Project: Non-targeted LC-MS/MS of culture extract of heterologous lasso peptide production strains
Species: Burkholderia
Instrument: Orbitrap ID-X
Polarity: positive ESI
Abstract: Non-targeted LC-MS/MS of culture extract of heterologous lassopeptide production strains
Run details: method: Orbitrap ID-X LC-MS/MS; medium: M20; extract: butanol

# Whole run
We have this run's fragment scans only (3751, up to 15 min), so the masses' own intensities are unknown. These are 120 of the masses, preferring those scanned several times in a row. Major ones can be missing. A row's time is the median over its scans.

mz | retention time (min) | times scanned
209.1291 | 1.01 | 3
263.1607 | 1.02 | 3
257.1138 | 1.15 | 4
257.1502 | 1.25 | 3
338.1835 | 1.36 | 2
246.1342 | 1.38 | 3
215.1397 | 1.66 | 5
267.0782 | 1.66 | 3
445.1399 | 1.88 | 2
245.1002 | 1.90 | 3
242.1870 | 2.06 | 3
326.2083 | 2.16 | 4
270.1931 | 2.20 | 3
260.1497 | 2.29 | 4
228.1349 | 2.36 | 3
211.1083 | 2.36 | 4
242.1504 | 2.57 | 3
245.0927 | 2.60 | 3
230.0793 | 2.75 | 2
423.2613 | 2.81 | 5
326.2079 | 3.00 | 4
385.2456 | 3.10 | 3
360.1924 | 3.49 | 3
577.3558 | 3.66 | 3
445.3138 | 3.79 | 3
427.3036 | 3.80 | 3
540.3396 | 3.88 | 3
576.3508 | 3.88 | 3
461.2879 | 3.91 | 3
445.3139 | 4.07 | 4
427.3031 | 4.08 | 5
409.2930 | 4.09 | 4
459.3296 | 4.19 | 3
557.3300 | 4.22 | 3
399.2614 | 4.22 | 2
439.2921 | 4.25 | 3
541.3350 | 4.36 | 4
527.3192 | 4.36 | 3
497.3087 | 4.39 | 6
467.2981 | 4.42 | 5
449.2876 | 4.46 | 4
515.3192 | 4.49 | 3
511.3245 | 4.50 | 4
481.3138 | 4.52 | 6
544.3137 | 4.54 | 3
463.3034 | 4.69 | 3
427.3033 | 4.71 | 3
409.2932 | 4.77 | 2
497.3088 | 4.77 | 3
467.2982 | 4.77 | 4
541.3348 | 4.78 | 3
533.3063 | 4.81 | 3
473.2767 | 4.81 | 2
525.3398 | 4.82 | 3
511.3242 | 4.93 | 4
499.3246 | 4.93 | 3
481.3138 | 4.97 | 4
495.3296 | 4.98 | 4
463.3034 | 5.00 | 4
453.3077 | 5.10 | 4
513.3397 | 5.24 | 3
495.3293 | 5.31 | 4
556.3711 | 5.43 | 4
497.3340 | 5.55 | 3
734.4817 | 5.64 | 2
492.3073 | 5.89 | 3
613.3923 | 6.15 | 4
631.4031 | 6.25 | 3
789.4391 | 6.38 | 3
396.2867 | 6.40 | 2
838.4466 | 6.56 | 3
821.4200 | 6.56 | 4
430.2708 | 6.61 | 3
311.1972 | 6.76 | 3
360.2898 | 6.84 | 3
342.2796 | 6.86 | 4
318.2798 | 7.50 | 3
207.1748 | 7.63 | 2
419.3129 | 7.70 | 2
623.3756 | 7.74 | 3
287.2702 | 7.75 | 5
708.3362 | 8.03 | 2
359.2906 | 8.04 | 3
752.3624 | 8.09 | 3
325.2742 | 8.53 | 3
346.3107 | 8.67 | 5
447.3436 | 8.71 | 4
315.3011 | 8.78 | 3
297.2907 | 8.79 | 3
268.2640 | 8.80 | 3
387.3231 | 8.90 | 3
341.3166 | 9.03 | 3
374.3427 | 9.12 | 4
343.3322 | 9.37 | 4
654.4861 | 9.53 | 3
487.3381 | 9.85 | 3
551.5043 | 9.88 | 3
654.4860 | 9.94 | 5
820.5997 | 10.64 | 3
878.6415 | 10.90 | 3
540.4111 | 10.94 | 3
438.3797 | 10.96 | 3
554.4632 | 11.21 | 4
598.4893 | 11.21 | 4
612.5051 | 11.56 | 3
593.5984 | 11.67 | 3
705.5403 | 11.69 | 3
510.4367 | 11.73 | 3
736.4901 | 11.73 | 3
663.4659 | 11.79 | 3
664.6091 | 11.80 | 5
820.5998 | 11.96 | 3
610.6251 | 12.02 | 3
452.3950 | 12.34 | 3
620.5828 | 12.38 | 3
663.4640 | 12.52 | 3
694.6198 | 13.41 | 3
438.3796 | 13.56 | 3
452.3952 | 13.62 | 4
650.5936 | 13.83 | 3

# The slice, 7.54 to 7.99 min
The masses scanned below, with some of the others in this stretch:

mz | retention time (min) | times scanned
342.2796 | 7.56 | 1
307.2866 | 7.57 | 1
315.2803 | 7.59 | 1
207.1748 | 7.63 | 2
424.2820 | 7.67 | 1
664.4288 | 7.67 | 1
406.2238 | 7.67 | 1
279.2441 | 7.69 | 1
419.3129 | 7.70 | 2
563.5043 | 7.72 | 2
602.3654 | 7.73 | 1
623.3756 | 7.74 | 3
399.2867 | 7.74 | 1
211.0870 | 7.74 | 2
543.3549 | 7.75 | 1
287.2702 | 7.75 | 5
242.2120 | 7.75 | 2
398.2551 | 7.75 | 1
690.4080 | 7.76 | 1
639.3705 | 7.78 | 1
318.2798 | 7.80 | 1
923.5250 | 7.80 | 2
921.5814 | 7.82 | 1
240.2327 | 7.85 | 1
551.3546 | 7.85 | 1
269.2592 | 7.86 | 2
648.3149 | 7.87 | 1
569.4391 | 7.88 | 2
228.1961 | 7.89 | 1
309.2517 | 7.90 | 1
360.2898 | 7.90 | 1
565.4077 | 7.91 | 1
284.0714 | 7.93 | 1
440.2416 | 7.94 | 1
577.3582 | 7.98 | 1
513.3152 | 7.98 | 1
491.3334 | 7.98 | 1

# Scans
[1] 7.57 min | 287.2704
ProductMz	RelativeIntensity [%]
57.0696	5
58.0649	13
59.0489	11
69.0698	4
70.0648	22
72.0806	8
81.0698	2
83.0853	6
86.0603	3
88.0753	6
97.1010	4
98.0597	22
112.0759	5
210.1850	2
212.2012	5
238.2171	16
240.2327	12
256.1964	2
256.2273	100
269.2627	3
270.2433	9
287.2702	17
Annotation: Likely formula C16H34N2O2 ([M+H]+, ion C16H35N2O2+). (p = 0.92).
Assigned peaks:
57.0696: C4H9+
58.0649: C3H8N+
59.0489: C3H7O+
70.0648: C4H8N+
72.0806: C4H10N+
83.0853: C6H11+
88.0753: C4H10NO+
98.0597: C5H8NO+
112.0759: C6H10NO+
212.2012: C13H26NO+ loss of C3H9NO
238.2171: C15H28NO+
240.2327: C15H30NO+ loss of CH5NO
256.2273: C15H30NO2+ loss of CH5N
270.2433: C16H32NO2+ loss of NH3
287.2702: precursor

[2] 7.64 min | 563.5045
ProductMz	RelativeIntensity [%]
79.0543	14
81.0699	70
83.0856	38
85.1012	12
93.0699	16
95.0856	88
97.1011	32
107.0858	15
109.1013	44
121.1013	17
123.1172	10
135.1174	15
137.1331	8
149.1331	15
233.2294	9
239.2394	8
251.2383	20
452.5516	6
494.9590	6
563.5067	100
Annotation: Composition C36H67O4+; not identified further. (p = 0.99).
Assigned peaks:
79.0543: C6H7+
81.0699: C6H9+
83.0856: C6H11+
85.1012: C6H13+
93.0699: C7H9+
95.0856: C7H11+
97.1011: C7H13+
107.0858: C8H11+
109.1013: C8H13+
121.1013: C9H13+
123.1172: C9H15+
135.1174: C10H15+
137.1331: C10H17+
149.1331: C11H17+
563.5067: precursor

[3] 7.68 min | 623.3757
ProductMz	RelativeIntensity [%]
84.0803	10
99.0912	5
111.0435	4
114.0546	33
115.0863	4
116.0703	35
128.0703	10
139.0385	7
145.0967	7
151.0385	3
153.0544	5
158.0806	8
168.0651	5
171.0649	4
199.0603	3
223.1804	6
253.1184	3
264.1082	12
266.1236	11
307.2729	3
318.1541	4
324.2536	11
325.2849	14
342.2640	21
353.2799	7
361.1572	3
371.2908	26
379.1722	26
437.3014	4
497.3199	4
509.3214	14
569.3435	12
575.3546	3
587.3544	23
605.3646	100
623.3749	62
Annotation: Mass differences fit H2O to 605.3646, 2 H2O to 587.3544, 3 H2O to 569.3435. Candidate ion formulas, none certain: C29H55N2O12+ 0.76. The first would be C29H54N2O12 as [M+H]+. Assuming C29H55N2O12+: fragments: 605.3646 C29H53N2O11+, 587.3544 C29H51N2O10+, 569.3435 C29H49N2O9+, 509.3214 C27H45N2O7+, 379.1722 C15H27N2O9+, 371.2908 C20H39N2O4+, 353.2799 C20H37N2O3+, 342.2640 C19H36NO4+, 325.2849 C19H37N2O2+, 324.2536 C19H34NO3+, 266.1236 C10H20NO7+, 264.1082 C10H18NO7+, 223.1804 C13H23N2O+, 168.0651 C8H10NO3+, 158.0806 C7H12NO3+, 153.0544 C8H9O3+, 145.0967 C6H13N2O2+, 139.0385 C7H7O3+, 128.0703 C6H10NO2+, 116.0703 C5H10NO2+, 115.0863 C5H11N2O+, 114.0546 C5H8NO2+, 99.0912 C5H11N2+, 84.0803 C5H10N+.

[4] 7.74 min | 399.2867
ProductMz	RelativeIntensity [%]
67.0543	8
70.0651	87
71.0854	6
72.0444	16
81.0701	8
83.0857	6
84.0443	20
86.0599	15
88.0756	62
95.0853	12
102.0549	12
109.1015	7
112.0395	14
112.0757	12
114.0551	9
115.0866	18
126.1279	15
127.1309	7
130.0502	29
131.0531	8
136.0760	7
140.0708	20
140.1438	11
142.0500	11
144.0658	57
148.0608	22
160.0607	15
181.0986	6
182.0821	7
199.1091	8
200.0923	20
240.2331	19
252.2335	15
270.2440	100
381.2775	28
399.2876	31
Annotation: Mass differences fit C5H7NO3 to 270.2440. Candidate ion formulas, none certain: C21H39N2O5+ 0.89. The first would be C21H38N2O5 as [M+H]+. Assuming C21H39N2O5+: assigned ions: 270.2440 C16H32NO2+, 252.2335 C16H30NO+, 240.2331 C15H30NO+, 200.0923 C9H14NO4+, 182.0821 C9H12NO3+, 160.0607 C6H10NO4+, 148.0608 C5H10NO4+, 144.0658 C6H10NO3+, 142.0500 C6H8NO3+, 140.1438 C9H18N+, 140.0708 C7H10NO2+, 136.0760 C8H10NO+, 130.0502 C5H8NO3+, 126.1279 C8H16N+, 115.0866 C5H11N2O+, 114.0551 C5H8NO2+, 112.0757 C6H10NO+, 112.0395 C5H6NO2+, 109.1015 C8H13+, 102.0549 C4H8NO2+, 95.0853 C7H11+, 88.0756 C4H10NO+, 86.0599 C4H8NO+, 84.0443 C4H6NO+, 83.0857 C6H11+, 81.0701 C6H9+, 72.0444 C3H6NO+, 71.0854 C5H11+, 70.0651 C4H8N+, 67.0543 C5H7+.

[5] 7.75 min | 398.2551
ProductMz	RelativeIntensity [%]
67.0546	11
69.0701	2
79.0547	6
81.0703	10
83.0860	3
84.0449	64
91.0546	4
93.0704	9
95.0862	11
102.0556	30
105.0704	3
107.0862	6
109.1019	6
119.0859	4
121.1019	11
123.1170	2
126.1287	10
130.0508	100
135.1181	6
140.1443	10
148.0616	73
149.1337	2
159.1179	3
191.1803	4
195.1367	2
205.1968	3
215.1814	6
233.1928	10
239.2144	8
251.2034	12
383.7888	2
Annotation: Likely formula C21H35NO6 ([M+H]+, ion C21H36NO6+). (p = 0.79). Class: Carboxylic acids and derivatives.
Assigned peaks:
67.0546: C5H7+
79.0547: C6H7+
81.0703: C6H9+
84.0449: C4H6NO+
91.0546: C7H7+
93.0704: C7H9+
95.0862: C7H11+
102.0556: C4H8NO2+
107.0862: C8H11+
109.1019: C8H13+
119.0859: C9H11+
121.1019: C9H13+
126.1287: C8H16N+
130.0508: C5H8NO3+
140.1443: C9H18N+

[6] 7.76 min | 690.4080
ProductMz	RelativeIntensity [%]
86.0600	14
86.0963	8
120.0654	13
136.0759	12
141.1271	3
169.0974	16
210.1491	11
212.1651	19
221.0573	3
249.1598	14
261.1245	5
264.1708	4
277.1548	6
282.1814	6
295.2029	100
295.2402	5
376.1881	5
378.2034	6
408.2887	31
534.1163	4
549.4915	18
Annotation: By mass alone: 169.0974 C8H13N2O2+, 136.0759 C8H10NO+, 120.0654 C4H10NO3+, 86.0963 C5H12N+, 86.0600 C4H8NO+.

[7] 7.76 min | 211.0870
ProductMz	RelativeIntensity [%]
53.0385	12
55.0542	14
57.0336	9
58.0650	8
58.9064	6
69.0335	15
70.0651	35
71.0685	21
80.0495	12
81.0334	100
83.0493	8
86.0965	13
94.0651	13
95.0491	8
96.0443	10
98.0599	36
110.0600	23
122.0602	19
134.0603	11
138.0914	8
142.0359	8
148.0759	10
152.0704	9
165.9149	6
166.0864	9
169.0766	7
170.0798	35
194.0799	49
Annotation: Ion formula probably C13H11N2O+.

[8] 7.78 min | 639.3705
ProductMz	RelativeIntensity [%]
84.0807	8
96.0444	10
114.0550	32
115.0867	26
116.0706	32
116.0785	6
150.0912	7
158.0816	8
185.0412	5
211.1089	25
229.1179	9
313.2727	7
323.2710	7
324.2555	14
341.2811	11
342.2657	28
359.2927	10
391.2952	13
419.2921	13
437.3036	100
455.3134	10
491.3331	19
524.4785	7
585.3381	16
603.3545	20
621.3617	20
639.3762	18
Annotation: Mass differences fit 3 H2O to 585.3381. By mass alone: 158.0816 C7H12NO3+, 116.0706 C5H10NO2+, 115.0867 C5H11N2O+, 114.0550 C5H8NO2+, 96.0444 C5H6NO+, 84.0807 C5H10N+.

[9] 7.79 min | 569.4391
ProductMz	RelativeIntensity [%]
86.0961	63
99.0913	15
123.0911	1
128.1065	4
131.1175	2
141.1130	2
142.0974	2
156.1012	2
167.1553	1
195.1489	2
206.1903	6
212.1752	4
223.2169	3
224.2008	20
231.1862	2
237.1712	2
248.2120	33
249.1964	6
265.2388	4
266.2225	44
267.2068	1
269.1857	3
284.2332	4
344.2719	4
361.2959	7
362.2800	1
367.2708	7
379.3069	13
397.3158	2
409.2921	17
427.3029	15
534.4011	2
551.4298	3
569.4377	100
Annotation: By mass alone: 99.0913 C5H11N2+, 86.0961 C5H12N+. Possible markers: 86.0961 (leucine or isoleucine immonium). Candidate ion formulas, none certain: C29H57N6O5+ 0.26.

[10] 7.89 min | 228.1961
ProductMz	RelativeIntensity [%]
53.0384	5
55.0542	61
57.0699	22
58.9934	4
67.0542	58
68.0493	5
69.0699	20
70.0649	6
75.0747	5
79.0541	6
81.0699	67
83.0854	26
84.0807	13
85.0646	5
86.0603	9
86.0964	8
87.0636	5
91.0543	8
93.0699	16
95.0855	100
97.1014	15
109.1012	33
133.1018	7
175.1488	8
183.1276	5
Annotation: Composition C13H26NO2+; not identified further. (p = 1.00).
Ranked candidates for C13H25NO2 [M+H]+:
0.23 13-aminotridec-8-enoic acid, NCCCCC=CCCCCCCC(=O)O
0.17 12-oxotridecanamide, CC(=O)CCCCCCCCCCC(N)=O
0.60 not listed
Assigned peaks:
53.0384: C4H5+
55.0542: C4H7+
57.0699: C4H9+
67.0542: C5H7+
68.0493: C4H6N+
69.0699: C5H9+
70.0649: C4H8N+
79.0541: C6H7+
81.0699: C6H9+
83.0854: C6H11+
84.0807: C5H10N+
85.0646: C5H9O+
86.0603: C4H8NO+
86.0964: C5H12N+
91.0543: C7H7+
93.0699: C7H9+
95.0855: C7H11+
97.1014: C7H13+
109.1012: C8H13+
133.1018: C10H13+
175.1488: C13H19+ loss of 2 H2O + NH3

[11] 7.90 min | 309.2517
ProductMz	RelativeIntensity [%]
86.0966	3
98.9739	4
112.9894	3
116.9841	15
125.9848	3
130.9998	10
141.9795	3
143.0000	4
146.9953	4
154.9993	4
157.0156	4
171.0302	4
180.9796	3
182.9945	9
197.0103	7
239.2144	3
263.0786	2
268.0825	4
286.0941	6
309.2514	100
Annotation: Composition C16H34N2NaO2+; not identified further. This ion alone may not settle the call.

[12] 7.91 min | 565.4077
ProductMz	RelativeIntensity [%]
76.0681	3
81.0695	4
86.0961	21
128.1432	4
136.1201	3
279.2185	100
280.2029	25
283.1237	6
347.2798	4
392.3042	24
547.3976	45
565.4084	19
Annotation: Mass differences fit H2O to 547.3976. By mass alone: 86.0961 C5H12N+. Possible markers: 86.0961 (leucine or isoleucine immonium).

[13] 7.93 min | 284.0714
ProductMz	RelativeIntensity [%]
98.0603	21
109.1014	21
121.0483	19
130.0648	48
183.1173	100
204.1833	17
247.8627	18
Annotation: By mass alone: 130.0648 C9H8N+, 109.1014 C8H13+, 98.0603 C5H8NO+. Possible markers: 130.0648 (indole methylene).

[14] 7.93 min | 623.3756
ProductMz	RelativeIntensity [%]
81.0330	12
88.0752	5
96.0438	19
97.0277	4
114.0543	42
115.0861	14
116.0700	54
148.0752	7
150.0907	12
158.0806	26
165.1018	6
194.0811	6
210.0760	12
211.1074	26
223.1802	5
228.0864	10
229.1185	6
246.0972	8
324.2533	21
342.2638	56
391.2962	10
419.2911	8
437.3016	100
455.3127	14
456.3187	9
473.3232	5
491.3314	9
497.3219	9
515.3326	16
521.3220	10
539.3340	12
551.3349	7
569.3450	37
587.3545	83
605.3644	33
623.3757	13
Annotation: Mass differences fit H2O to 605.3644, 2 H2O to 587.3545, 3 H2O to 569.3450. Candidate ion formulas, none certain: C29H55N2O12+ 0.83. The first would be C29H54N2O12 as [M+H]+. Assuming C29H55N2O12+: fragment formulas: 605.3644 C29H53N2O11+, 587.3545 C29H51N2O10+, 569.3450 C29H49N2O9+, 551.3349 C29H47N2O8+, 539.3340 C28H47N2O8+, 521.3220 C28H45N2O7+, 515.3326 C26H47N2O8+, 497.3219 C26H45N2O7+, 491.3314 C24H47N2O8+, 473.3232 C24H45N2O7+, 456.3187 C21H46NO9+, 455.3127 C24H43N2O6+, 342.2638 C19H36NO4+, 324.2533 C19H34NO3+, 246.0972 C10H16NO6+, 229.1185 C10H17N2O4+, 228.0864 C10H14NO5+, 223.1802 C13H23N2O+, 211.1074 C10H15N2O3+, 210.0760 C10H12NO4+, 194.0811 C10H12NO3+, 165.1018 C9H13N2O+, 158.0806 C7H12NO3+, 150.0907 C9H12NO+, 148.0752 C9H10NO+, 116.0700 C5H10NO2+, 115.0861 C5H11N2O+, 114.0543 C5H8NO2+, 97.0277 C5H5O2+, 96.0438 C5H6NO+, 88.0752 C4H10NO+, 81.0330 C5H5O+.

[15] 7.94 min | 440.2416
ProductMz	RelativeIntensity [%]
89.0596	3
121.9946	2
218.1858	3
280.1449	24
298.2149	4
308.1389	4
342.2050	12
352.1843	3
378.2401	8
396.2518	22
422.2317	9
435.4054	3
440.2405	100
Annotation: Likely formula C24H35NO5 ([M+Na]+, ion C24H35NNaO5+). (p = 0.97).
Assigned peaks:
298.2149: C18H29NNaO+
308.1389: C18H21NaO3+•
378.2401: C23H33NNaO2+ loss of CH2O3
396.2518: C23H35NNaO3+ loss of CO2
422.2317: C24H33NNaO4+ loss of H2O
440.2405: precursor

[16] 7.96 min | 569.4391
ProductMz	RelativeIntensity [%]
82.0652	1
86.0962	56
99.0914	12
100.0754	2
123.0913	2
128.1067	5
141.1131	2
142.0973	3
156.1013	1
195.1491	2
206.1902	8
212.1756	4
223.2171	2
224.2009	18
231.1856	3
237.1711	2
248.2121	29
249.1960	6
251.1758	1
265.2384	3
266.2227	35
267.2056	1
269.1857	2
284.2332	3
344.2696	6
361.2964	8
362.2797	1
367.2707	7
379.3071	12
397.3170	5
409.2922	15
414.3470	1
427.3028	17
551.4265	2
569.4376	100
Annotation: By mass alone: 142.0973 C6H12N3O+, 99.0914 C5H11N2+, 86.0962 C5H12N+. Possible markers: 86.0962 (leucine or isoleucine immonium). Candidate ion formulas, none certain: C29H57N6O5+ 0.31.

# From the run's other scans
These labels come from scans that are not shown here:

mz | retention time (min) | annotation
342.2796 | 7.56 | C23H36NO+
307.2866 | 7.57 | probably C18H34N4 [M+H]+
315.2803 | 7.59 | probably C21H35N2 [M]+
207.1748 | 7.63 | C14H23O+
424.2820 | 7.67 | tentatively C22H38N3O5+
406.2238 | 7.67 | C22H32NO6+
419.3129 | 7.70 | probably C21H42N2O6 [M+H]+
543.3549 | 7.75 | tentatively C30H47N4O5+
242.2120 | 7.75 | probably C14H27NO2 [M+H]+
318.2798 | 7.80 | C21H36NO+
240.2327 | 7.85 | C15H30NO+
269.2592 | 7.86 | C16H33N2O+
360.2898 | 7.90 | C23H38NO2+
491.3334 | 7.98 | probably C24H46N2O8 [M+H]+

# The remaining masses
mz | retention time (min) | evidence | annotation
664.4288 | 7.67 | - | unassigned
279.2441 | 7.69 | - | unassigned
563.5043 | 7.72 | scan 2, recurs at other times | C36H67O4+ (perhaps background, or a peak's tail)
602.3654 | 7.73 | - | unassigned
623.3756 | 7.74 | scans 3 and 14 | unassigned
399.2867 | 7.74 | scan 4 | unassigned
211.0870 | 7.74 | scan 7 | tentatively C13H11N2O+
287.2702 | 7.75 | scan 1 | probably C16H34N2O2 [M+H]+
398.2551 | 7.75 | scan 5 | probably C21H35NO6 [M+H]+
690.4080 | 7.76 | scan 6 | unassigned
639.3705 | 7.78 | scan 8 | unassigned
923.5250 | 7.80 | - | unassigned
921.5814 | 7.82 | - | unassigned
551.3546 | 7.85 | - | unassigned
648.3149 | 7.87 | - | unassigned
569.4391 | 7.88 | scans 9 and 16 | unassigned
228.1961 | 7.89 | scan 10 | C13H26NO2+
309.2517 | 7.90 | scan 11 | probably C16H34N2NaO2+
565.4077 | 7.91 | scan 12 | unassigned
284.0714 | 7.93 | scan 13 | unassigned
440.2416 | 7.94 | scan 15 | probably C24H35NO5 [M+Na]+
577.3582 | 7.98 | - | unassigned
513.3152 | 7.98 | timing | probably [M+Na]+ of the molecule that gives 491.3334 (C24H46N2O8)

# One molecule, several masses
- At 7.98 min, 2 masses probably come from one molecule, C24H46N2O8: 491.3334 [M+H]+ and 513.3152 [M+Na]+.